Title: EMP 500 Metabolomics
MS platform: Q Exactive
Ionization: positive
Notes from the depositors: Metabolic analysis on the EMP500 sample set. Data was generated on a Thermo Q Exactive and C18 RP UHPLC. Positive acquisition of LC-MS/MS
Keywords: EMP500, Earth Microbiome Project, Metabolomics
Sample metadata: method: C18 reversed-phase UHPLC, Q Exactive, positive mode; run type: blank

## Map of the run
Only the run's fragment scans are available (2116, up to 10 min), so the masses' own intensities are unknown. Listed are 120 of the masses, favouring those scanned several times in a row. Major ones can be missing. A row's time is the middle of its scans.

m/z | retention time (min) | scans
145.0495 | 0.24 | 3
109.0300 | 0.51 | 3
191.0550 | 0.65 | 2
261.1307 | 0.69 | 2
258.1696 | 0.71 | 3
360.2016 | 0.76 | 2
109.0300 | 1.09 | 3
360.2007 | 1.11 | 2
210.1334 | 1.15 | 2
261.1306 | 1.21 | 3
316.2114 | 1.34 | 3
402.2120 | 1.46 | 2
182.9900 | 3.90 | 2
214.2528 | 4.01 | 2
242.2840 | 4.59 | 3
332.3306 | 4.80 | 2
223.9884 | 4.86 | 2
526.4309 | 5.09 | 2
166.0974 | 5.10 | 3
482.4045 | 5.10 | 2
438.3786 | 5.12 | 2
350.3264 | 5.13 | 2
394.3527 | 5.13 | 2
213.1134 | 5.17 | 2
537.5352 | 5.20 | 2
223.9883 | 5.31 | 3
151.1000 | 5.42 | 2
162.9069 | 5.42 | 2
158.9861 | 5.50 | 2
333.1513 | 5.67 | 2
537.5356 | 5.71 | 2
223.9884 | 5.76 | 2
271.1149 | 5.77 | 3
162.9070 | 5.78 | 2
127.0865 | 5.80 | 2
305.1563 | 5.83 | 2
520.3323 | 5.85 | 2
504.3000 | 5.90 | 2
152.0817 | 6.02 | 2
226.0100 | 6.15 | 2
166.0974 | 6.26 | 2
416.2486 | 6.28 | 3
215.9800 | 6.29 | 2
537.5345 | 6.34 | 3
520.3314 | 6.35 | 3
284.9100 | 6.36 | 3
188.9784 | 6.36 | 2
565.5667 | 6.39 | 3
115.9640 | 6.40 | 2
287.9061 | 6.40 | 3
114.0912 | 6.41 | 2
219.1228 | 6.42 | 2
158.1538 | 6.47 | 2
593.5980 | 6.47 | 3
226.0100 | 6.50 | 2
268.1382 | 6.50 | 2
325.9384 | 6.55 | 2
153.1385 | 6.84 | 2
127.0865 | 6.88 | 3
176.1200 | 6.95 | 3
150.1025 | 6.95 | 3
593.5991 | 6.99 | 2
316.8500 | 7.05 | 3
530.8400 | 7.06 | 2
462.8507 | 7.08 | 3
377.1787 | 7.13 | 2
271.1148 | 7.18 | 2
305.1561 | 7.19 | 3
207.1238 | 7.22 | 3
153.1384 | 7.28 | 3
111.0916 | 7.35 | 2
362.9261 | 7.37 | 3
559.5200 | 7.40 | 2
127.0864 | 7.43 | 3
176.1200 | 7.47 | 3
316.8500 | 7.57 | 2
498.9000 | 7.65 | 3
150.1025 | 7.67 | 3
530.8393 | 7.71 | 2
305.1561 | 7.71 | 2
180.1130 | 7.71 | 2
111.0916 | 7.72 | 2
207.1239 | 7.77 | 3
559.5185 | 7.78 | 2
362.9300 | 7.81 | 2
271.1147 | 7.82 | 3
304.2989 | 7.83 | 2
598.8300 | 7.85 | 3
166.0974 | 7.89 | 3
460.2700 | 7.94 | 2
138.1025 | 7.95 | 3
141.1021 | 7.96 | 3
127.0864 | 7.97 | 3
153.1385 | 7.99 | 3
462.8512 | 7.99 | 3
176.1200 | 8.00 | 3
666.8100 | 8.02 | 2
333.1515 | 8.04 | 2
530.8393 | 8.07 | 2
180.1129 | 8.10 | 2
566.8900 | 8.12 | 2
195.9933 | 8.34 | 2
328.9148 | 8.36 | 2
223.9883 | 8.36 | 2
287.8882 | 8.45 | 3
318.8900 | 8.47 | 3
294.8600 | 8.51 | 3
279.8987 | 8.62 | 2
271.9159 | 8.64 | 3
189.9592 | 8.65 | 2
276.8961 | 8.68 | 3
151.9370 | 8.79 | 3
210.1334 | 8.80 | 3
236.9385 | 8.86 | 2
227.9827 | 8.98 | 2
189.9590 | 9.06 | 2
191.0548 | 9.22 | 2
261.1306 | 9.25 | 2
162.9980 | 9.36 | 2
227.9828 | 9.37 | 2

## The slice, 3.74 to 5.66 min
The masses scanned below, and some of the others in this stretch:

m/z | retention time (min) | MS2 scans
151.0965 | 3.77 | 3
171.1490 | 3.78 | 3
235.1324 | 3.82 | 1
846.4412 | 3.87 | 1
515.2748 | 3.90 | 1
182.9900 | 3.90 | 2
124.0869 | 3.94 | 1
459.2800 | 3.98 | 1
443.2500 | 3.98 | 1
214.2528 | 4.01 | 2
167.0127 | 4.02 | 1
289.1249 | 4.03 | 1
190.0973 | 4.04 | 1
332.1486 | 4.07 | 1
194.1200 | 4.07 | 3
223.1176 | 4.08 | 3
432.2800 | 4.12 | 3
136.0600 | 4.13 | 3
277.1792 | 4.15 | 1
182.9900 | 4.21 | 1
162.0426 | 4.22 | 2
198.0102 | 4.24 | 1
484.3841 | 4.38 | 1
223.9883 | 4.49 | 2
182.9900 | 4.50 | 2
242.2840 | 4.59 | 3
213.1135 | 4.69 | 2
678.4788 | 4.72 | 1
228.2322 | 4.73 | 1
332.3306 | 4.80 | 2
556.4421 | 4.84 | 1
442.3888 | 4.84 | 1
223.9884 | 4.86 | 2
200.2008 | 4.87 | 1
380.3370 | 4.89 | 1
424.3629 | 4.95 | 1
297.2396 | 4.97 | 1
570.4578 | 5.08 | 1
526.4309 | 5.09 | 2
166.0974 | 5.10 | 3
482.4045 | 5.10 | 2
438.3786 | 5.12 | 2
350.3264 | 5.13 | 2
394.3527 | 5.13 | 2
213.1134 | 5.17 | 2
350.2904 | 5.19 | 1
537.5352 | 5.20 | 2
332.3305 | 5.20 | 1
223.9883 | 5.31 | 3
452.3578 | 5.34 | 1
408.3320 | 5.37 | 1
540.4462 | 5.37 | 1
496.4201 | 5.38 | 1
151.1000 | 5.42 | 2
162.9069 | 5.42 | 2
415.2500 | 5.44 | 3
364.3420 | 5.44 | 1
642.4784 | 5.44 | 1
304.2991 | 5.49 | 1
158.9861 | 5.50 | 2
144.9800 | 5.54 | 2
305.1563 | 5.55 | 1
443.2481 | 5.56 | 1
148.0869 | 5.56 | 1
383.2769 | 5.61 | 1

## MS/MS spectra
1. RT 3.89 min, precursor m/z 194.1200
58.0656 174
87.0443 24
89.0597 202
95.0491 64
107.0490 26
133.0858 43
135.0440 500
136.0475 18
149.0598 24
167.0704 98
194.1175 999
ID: Likely formula C11H15NO2 ([M+H]+, ion C11H16NO2+). Confidence 0.82.
Ranked candidates for C11H15NO2 [M+H]+: Butyl 4-aminobenzoate, CCCCOC(=O)c1ccc(N)cc1 (20%); pentyl pyridine-4-carboxylate, CCCCCOC(=O)c1ccncc1 (4%); none of these (76%)
Annotated peaks: 194.1175 C11H16NO2+ precursor; 149.0598 C9H9O2+ loss of C2H7N; 135.0440 C8H7O2+ loss of C3H9N; 107.0490 C7H7O+ loss of C4H9NO; 95.0491 C6H7O+ loss of C5H9NO; 87.0443 C4H7O2+ loss of C7H9N; 58.0656 C3H8N+ loss of C8H8O2

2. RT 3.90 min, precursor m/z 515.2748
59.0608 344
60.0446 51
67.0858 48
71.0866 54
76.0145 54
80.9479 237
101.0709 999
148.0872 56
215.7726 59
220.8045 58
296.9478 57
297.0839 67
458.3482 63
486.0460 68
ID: Low-mass fragments fit 101.0709 C4H9N2O+, 60.0446 C2H6NO+, 59.0608 C2H7N2+.

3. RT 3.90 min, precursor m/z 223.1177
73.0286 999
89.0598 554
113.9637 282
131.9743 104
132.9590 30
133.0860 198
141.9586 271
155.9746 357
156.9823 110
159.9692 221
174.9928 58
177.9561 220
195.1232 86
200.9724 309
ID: Tentatively 2-[2-[2-(2-hydroxyethoxy)ethoxy]ethoxy]ethyl formate, O=COCCOCCOCCOCCO (C9H18O6, [M+H]+). Some main peaks are unassigned, so the spectrum may be mixed.

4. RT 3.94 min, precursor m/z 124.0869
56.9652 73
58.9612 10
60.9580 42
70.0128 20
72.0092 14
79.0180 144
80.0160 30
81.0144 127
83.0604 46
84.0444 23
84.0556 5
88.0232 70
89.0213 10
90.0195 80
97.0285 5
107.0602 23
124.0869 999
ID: Composition C6H10N3+; not identified further.

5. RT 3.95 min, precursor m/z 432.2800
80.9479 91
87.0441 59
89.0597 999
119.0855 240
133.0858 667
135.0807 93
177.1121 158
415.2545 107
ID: Likely Nonaethylene glycol, OCCOCCOCCOCCOCCOCCOCCOCCOCCO (C18H38O10, [M+NH4]+). Confidence 0.86. Class: Organooxygen compounds.
Ranked candidates for C18H38O10 [M+NH4]+: Nonaethylene glycol, OCCOCCOCCOCCOCCOCCOCCOCCOCCO (86%); none of these (14%)
Annotated peaks: 415.2545 C18H39O10+ loss of NH3; 177.1121 C8H17O4+ (piece *CCOCCOCCOCCO); 135.0807 C9H11O+; 133.0858 C6H13O3+ (piece *CCOCCOCCO); 119.0855 C9H11+; 89.0597 C4H9O2+ (piece *CCOCCO); 87.0441 C4H7O2+

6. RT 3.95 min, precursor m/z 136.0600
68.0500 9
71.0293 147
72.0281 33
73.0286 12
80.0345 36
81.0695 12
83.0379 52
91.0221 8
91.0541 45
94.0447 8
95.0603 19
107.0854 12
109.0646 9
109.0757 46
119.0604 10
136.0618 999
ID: Low-mass fragments fit 68.0500 C4H6N+.

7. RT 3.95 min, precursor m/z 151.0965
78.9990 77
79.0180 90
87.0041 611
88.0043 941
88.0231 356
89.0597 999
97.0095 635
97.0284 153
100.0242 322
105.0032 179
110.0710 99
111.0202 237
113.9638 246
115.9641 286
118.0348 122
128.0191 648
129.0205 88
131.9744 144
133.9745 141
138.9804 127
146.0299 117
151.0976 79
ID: Likely Triethylene glycol, OCCOCCOCCO (C6H14O4, [M+H]+). Some main peaks are unassigned, so the spectrum may be mixed.

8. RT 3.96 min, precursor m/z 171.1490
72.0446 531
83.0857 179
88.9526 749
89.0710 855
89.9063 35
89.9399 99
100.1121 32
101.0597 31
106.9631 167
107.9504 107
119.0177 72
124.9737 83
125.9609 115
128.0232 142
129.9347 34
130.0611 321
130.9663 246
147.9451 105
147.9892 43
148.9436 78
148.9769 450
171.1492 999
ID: Likely formula C9H18N2O ([M+H]+, ion C9H19N2O+).

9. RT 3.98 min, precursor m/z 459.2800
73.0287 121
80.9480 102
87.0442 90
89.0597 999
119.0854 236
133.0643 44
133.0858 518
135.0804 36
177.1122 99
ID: Tentatively decaethylene glycol, OCCOCCOCCOCCOCCOCCOCCOCCOCCOCCO (C20H42O11, [M+H]+). Confidence 0.65. Class: Organooxygen compounds.
Ranked candidates for C20H42O11 [M+H]+: decaethylene glycol, OCCOCCOCCOCCOCCOCCOCCOCCOCCOCCO (65%); none of these (35%)
Annotated peaks: 177.1122 C8H17O4+; 133.0858 C6H13O3+; 133.0643 C9H9O+; 119.0854 C9H11+; 89.0597 C4H9O2+; 87.0442 C4H7O2+; 73.0287 C3H5O2+

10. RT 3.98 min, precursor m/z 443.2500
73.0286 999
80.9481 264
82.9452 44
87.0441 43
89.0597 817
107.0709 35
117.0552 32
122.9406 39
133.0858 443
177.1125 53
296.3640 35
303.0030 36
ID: Likely formula C19H38O11 ([M+H]+, ion C19H39O11+). Confidence 0.75.
Ranked candidates for C19H38O11 [M+H]+: O=COCCOCCOCCOCCOCCOCCOCCOCCOCCO (in silico) (17%); O=C(O)CCOCCOCCOCCOCCOCCOCCOCCOCCO (5%); none of these (78%)
Annotated peaks: 177.1125 C8H17O4+; 133.0858 C6H13O3+; 89.0597 C4H9O2+; 87.0441 C4H7O2+; 73.0286 C3H5O2+

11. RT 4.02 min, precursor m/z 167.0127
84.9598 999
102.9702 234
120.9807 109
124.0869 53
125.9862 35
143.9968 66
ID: Likely inorganic or metal-containing ion. Confidence 0.80.

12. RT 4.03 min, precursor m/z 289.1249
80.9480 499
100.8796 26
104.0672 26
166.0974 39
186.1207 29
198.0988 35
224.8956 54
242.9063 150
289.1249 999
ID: Composition C11H22NaO7+; not identified further. Another ion of the same compound would help confirm this.

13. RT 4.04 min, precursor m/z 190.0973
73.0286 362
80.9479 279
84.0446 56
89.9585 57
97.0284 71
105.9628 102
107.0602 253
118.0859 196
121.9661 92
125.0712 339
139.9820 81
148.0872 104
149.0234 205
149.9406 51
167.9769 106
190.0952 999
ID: Neutral losses: C2H2O to 148.0872. Low-mass fragments fit 125.0712 C6H9N2O+, 107.0602 C6H7N2+, 84.0446 C4H6NO+.

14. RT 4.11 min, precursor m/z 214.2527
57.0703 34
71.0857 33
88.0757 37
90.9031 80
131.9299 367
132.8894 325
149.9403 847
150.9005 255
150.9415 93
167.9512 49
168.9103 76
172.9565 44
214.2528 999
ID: Ion formula probably C14H32N+. Some main peaks are unassigned, so the spectrum may be mixed.

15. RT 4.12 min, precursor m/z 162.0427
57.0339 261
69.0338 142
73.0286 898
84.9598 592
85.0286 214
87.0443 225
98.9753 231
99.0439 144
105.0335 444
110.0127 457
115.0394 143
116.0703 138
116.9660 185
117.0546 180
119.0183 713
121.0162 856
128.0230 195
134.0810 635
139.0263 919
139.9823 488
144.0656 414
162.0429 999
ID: Low-mass fragments fit 87.0443 C4H7O2+, 85.0286 C4H5O2+, 69.0338 C4H5O+, 57.0339 C3H5O+.

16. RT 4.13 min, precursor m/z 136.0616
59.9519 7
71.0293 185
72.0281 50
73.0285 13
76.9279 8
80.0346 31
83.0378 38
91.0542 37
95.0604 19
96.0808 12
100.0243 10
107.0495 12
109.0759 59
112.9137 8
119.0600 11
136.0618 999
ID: Ion formula probably C5H6N5+. This scan alone may not settle the call.

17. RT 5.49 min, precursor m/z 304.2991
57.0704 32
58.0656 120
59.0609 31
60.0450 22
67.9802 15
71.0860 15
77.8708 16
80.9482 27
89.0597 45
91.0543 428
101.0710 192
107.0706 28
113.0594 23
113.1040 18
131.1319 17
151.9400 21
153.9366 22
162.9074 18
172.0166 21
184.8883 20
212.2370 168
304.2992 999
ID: Likely Benzododecinium, CCCCCCCCCCCC[N+](C)(C)Cc1ccccc1 or a close isomer (C21H38N, [M]+). Confidence 0.70.
Annotated peaks: 304.2992 C21H38N+ precursor; 212.2370 C14H30N+ loss of C7H8; 91.0543 C7H7+; 58.0656 C3H8N+; 57.0704 C4H9+

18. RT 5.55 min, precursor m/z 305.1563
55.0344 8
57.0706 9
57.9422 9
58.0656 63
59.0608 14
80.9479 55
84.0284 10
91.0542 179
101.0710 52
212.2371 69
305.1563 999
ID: Composition C12H26NaO7+; not identified further. Another ion of the same compound would help confirm this.

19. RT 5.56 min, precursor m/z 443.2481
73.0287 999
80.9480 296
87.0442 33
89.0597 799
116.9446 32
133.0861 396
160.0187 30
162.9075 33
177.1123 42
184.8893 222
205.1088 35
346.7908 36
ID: Likely formula C19H38O11 ([M+H]+, ion C19H39O11+). Confidence 0.74.
Ranked candidates for C19H38O11 [M+H]+: O=COCCOCCOCCOCCOCCOCCOCCOCCOCCO (in silico) (17%); O=C(O)CCOCCOCCOCCOCCOCCOCCOCCOCCO (5%); none of these (78%)
Annotated peaks: 177.1123 C8H17O4+; 133.0861 C6H13O3+; 89.0597 C4H9O2+; 73.0287 C3H5O2+

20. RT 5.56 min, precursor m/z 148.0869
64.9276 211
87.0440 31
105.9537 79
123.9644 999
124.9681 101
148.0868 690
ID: Ion formula probably C8H10N3+. This scan alone may not settle the call. Some main peaks are unassigned, so the spectrum may be mixed.

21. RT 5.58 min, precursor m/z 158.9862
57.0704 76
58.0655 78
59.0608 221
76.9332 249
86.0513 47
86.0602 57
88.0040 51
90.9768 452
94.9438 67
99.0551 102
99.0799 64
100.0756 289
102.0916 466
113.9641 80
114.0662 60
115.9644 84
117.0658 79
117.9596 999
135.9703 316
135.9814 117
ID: Likely inorganic or metal-containing ion. Confidence 0.80.

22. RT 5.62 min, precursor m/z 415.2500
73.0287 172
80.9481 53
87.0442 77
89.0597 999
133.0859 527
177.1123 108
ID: Candidate ion formulas, none certain: C22H39O5S+, score 0.67. Top candidate: [M+H]+ of C22H38O5S. If C22H39O5S+: fragments: 87.0442 C4H7O2+, 73.0287 C3H5O2+.

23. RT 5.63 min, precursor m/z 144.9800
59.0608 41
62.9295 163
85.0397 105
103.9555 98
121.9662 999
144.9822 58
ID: Likely inorganic or metal-containing ion. This scan alone may not settle the call. Confidence 0.77.

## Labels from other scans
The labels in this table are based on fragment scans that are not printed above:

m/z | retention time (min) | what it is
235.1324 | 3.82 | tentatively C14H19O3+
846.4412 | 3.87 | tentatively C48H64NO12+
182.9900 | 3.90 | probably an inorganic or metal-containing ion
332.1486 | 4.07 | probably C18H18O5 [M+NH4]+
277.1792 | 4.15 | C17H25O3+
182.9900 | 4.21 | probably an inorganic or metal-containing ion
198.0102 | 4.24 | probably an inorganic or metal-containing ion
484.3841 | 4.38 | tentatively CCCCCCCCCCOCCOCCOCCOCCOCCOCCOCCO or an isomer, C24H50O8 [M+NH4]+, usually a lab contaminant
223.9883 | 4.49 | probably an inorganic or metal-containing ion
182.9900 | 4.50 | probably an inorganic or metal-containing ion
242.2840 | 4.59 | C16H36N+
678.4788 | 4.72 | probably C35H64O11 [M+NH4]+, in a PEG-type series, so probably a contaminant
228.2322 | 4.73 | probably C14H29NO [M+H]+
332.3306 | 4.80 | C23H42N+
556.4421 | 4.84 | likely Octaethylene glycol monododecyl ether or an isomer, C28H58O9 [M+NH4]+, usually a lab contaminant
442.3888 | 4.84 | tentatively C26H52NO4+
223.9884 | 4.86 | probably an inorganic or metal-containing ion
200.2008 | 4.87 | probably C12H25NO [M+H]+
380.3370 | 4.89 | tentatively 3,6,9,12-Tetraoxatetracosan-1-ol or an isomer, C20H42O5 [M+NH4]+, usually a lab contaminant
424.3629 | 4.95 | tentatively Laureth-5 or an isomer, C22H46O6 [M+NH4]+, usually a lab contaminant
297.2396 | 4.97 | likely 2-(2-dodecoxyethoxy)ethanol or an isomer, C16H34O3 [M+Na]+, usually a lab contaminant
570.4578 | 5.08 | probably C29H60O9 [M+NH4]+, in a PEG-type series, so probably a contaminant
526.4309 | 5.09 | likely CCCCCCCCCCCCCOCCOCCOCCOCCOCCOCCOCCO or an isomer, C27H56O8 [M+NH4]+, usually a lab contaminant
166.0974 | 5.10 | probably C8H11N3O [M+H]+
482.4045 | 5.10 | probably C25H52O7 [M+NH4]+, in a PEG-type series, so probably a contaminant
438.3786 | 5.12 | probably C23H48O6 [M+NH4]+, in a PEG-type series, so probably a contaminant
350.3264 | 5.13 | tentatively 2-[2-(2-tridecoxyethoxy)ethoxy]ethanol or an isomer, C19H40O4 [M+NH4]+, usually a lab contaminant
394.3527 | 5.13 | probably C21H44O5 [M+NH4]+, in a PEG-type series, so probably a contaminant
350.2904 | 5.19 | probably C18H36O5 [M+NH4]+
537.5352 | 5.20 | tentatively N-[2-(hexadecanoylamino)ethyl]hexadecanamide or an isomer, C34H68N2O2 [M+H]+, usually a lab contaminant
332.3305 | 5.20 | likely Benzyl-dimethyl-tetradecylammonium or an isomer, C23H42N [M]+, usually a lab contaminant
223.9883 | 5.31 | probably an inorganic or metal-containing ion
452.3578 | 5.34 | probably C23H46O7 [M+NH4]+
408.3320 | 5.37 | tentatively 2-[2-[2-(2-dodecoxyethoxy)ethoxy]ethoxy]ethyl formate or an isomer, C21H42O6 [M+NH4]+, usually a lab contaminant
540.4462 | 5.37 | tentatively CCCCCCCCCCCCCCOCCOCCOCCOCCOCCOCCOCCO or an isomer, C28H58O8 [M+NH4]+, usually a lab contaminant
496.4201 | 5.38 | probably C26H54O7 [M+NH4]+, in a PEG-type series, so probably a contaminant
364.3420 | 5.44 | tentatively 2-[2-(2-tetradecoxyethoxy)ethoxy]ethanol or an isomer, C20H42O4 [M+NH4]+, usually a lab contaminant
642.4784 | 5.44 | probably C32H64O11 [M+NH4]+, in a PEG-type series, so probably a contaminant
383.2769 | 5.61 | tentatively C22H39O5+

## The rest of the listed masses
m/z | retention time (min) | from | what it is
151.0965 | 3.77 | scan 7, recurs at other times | likely Triethylene glycol, C6H14O4 [M+H]+ (the spectrum may be mixed), usually a lab contaminant (perhaps background, or a peak's tail)
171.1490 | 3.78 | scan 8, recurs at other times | probably C9H18N2O [M+H]+ (perhaps background, or a peak's tail)
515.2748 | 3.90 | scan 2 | not assigned
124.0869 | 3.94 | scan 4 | probably C6H10N3+
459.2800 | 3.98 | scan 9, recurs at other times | tentatively decaethylene glycol, C20H42O11 [M+H]+, usually a lab contaminant (perhaps background, or a peak's tail)
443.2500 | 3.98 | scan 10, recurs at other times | probably C19H38O11 [M+H]+ (perhaps background, or a peak's tail)
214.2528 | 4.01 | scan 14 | tentatively C14H32N+ (the spectrum may be mixed)
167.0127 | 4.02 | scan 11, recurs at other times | probably an inorganic or metal-containing ion (perhaps background, or a peak's tail)
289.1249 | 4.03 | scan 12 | probably C11H22NaO7+
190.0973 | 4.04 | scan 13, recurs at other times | not assigned (perhaps background, or a peak's tail)
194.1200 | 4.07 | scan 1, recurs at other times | probably C11H15NO2 [M+H]+ (perhaps background, or a peak's tail)
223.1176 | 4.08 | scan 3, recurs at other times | tentatively 2-[2-[2-(2-hydroxyethoxy)ethoxy]ethoxy]ethyl formate, C9H18O6 [M+H]+ (the spectrum may be mixed), usually a lab contaminant (perhaps background, or a peak's tail)
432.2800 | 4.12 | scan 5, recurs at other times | likely Nonaethylene glycol, C18H38O10 [M+NH4]+, usually a lab contaminant (perhaps background, or a peak's tail)
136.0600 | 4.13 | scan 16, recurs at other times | tentatively C5H6N5+ (perhaps background, or a peak's tail)
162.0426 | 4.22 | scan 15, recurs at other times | not assigned (perhaps background, or a peak's tail)
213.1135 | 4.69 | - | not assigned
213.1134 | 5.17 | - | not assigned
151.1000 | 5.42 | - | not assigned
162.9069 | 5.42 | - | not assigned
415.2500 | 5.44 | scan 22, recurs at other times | not assigned (perhaps background, or a peak's tail)
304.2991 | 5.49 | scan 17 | likely Benzododecinium or an isomer, C21H38N [M]+, usually a lab contaminant
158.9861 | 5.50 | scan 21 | probably an inorganic or metal-containing ion
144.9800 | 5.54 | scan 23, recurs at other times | probably an inorganic or metal-containing ion (perhaps background, or a peak's tail)
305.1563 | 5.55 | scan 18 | probably C12H26NaO7+
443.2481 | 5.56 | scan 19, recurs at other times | probably C19H38O11 [M+H]+ (perhaps background, or a peak's tail)
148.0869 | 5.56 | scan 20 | tentatively C8H10N3+ (the spectrum may be mixed)